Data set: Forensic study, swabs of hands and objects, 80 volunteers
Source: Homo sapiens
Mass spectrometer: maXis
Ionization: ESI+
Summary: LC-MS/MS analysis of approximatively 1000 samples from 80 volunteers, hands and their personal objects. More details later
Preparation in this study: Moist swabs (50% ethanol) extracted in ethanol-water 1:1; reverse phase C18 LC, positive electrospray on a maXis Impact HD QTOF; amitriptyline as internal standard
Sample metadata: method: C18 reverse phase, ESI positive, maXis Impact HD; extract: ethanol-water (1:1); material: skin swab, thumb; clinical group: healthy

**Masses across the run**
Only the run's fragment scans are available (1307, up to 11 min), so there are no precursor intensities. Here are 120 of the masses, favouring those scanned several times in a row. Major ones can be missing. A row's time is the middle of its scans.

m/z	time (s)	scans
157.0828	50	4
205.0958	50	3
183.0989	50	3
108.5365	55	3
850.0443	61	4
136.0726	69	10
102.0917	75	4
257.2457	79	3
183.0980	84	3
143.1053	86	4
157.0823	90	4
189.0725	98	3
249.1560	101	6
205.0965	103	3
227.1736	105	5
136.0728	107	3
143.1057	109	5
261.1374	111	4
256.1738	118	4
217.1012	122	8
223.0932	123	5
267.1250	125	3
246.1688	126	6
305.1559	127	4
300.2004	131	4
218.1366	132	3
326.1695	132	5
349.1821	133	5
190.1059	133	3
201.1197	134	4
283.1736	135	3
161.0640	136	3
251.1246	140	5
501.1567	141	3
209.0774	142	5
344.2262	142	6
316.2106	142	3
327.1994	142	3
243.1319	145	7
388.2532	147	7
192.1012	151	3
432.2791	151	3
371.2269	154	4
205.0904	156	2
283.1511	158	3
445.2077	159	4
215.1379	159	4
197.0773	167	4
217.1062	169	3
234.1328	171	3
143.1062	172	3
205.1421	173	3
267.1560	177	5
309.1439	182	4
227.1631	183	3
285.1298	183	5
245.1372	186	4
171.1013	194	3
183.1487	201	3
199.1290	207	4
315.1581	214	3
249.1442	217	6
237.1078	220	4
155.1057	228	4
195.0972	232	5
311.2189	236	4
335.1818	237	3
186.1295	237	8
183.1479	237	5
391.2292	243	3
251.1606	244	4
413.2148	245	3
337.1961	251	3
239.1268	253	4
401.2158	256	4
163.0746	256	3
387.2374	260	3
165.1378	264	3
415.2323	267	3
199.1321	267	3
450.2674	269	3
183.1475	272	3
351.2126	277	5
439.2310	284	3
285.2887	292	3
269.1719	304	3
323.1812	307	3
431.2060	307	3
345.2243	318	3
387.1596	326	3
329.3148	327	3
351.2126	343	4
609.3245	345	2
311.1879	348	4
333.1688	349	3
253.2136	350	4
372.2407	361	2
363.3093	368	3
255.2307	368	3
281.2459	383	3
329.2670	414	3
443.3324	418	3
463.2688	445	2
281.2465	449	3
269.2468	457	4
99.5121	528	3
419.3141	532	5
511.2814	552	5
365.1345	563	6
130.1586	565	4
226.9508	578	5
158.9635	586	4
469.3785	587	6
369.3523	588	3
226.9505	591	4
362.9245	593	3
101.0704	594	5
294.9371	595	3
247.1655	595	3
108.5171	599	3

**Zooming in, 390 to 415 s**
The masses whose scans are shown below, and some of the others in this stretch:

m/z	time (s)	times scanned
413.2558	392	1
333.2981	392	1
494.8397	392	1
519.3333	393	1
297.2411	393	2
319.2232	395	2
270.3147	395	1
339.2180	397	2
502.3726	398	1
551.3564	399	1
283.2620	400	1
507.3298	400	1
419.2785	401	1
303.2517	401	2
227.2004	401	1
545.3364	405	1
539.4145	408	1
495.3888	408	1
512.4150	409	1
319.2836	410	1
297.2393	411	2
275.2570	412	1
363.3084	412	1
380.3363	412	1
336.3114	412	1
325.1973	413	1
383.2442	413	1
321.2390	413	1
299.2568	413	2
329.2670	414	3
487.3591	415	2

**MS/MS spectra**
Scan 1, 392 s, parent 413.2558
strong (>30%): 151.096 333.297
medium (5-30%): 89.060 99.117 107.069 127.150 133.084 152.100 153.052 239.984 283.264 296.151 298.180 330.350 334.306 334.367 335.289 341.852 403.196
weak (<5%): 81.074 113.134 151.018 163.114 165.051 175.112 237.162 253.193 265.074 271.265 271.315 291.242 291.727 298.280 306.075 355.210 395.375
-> [M+H]+ of C19H40O7S; a weak lead is 2-[2-(2-tridecoxyethoxy)ethoxy]ethyl hydrogen sulfate, CCCCCCCCCCCCCOCCOCCOCCOS(=O)(=O)O or something close to it. A better scan would help confirm this. Confidence 0.65.

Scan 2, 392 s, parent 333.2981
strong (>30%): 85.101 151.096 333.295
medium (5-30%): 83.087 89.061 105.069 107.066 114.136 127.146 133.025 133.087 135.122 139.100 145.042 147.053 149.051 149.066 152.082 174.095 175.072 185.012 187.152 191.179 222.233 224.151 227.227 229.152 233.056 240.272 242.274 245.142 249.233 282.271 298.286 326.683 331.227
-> Ion formula probably C19H41O4+. The call may need more than this one scan. Some main peaks are unassigned, so the spectrum may be mixed.

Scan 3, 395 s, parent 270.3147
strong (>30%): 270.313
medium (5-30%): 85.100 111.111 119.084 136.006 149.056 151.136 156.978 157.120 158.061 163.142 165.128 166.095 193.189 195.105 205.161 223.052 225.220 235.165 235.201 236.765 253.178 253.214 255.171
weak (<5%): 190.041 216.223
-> Ion formula probably C18H40N+. Some main peaks are unassigned, so the spectrum may be mixed.

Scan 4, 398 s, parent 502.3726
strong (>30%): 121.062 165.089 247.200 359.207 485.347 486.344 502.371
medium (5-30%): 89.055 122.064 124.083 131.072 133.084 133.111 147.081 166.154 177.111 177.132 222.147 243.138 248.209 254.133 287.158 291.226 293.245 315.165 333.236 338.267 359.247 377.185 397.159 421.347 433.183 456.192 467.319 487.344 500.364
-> Mass differences fit NH3 to 485.347. Ion formula probably C27H52NO7+.

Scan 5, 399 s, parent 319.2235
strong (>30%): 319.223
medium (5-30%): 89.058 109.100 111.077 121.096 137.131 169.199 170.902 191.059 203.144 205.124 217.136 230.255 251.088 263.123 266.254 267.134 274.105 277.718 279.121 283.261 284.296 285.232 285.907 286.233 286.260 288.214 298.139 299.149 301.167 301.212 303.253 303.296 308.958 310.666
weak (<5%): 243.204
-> Mass differences fit H2O to 301.212. Ion formula C18H32NaO3+; adduct and structure open. Another ion of the same compound would help confirm this. Some main peaks are unassigned, so the spectrum may be mixed.

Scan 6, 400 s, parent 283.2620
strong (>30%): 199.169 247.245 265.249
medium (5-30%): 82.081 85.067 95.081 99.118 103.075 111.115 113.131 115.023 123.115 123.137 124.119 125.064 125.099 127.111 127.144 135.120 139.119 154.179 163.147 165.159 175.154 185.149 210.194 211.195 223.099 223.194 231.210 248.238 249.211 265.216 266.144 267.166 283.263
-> Ion formula C18H35O2+; adduct and structure open. Some main peaks are unassigned, so the spectrum may be mixed.

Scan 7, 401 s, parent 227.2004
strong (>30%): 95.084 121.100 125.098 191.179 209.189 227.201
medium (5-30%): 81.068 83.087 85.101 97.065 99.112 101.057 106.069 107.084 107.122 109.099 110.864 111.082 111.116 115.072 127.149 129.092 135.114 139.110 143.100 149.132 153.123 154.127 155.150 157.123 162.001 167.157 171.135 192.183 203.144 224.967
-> Mass differences fit 2 H2O to 191.179. Assigned ions: 209.189 C14H25O+, 191.179 C14H23+, 121.100 C9H13+. Ion formula C14H27O2+; adduct and structure open.

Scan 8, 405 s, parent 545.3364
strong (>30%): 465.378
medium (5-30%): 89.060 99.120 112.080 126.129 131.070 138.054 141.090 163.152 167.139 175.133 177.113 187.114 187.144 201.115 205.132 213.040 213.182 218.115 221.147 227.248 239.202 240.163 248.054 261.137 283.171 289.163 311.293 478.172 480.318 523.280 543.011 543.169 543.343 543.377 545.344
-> Mass differences fit SO3 to 465.378. Low-mass fragments fit 89.060 C4H9O2+. No formula scored well. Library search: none.

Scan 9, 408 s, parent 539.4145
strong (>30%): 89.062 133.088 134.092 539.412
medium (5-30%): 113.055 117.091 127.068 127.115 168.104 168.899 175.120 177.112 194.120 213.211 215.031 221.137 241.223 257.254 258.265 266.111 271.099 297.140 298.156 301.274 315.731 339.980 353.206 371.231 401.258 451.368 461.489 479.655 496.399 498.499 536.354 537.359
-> Ion formula probably C28H59O9+. A better scan would help confirm this. Some main peaks are unassigned, so the spectrum may be mixed.

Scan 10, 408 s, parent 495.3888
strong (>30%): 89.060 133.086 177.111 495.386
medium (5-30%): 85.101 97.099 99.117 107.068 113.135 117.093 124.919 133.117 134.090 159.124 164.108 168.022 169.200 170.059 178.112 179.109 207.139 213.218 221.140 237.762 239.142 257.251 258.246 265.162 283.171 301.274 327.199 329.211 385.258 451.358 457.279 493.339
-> Ion formula probably C26H55O8+. Another ion of the same compound would help confirm this.

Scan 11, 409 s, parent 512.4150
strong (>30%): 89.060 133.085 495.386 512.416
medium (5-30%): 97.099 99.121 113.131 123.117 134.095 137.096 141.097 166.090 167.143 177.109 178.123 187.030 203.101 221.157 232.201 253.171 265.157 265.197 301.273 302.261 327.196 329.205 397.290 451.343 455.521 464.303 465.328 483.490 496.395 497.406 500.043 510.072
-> Mass differences fit NH3 to 495.386. Ion formula probably C26H58NO8+.

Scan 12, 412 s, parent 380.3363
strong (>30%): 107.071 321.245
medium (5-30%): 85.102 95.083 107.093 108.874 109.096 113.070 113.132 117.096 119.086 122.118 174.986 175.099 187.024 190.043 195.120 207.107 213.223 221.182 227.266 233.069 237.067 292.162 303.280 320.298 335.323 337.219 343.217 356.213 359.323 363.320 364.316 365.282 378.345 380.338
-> Ion formula probably C20H46NO5+. A better scan would help confirm this. Some main peaks are unassigned, so the spectrum may be mixed.

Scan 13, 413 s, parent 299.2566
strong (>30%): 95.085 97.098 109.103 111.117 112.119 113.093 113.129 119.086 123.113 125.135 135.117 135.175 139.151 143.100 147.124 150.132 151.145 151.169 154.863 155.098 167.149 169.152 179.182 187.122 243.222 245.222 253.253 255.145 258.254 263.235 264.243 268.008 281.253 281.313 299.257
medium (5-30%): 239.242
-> Mass differences fit 2 H2O to 263.235, CH2O2 to 253.253. Fragment formulas: 263.235 C18H31O+, 95.085 C7H11+. Ion formula C18H35O3+; adduct and structure open. Some main peaks are unassigned, so the spectrum may be mixed.

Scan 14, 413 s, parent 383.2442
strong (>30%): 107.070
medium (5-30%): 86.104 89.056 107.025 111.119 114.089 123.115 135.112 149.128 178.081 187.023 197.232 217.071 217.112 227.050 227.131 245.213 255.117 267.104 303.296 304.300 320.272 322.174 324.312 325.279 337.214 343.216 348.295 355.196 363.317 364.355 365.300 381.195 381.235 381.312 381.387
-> Ion formula probably C18H39O6S+. A better scan would help confirm this. Some main peaks are unassigned, so the spectrum may be mixed.

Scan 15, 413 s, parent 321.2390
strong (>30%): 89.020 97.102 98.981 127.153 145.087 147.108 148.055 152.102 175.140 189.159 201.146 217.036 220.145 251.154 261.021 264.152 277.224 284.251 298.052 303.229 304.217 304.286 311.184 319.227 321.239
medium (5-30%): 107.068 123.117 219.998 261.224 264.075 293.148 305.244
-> Mass differences fit H2O to 303.229. Ion formula C18H34NaO3+; adduct and structure open. Another ion of the same compound would help confirm this. Some main peaks are unassigned, so the spectrum may be mixed.

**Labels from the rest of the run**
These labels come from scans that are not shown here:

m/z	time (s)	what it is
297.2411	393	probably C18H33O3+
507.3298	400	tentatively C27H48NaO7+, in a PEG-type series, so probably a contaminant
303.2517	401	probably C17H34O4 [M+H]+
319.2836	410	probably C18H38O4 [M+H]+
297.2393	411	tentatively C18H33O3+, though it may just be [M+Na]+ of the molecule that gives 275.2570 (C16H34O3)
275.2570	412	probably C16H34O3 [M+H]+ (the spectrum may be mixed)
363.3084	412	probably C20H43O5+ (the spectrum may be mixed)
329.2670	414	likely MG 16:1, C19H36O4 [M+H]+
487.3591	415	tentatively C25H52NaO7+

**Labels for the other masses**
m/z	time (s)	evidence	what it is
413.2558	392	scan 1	tentatively 2-[2-(2-tridecoxyethoxy)ethoxy]ethyl hydrogen sulfate or an isomer, C19H40O7S [M+H]+, usually a lab contaminant
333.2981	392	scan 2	tentatively C19H41O4+ (the spectrum may be mixed)
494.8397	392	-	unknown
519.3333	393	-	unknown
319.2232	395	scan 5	probably C18H32NaO3+ (the spectrum may be mixed)
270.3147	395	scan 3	tentatively C18H40N+ (the spectrum may be mixed)
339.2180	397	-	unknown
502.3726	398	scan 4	tentatively C27H52NO7+
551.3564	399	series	probably a PEG-type polymer or detergent, in a series 44.026 Da apart in neutral mass
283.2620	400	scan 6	probably C18H35O2+ (the spectrum may be mixed)
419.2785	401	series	probably a PEG-type polymer or detergent, in a series 44.026 Da apart in neutral mass
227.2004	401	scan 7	probably C14H27O2+
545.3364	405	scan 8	unknown
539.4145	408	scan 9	tentatively C28H59O9+ (the spectrum may be mixed)
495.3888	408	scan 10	tentatively C26H55O8+
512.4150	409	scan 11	tentatively C26H58NO8+
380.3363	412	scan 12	tentatively C20H46NO5+ (the spectrum may be mixed)
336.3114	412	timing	probably [M+NH4]+ of the molecule that gives 319.2836 (C18H38O4)
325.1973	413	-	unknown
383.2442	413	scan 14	tentatively C18H39O6S+ (the spectrum may be mixed)
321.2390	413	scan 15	probably C18H34NaO3+ (the spectrum may be mixed)
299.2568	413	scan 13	probably C18H35O3+ (the spectrum may be mixed)

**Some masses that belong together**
- At 410 s, 2 masses probably come from one molecule, C18H38O4: 319.2836 [M+H]+ and 336.3114 [M+NH4]+.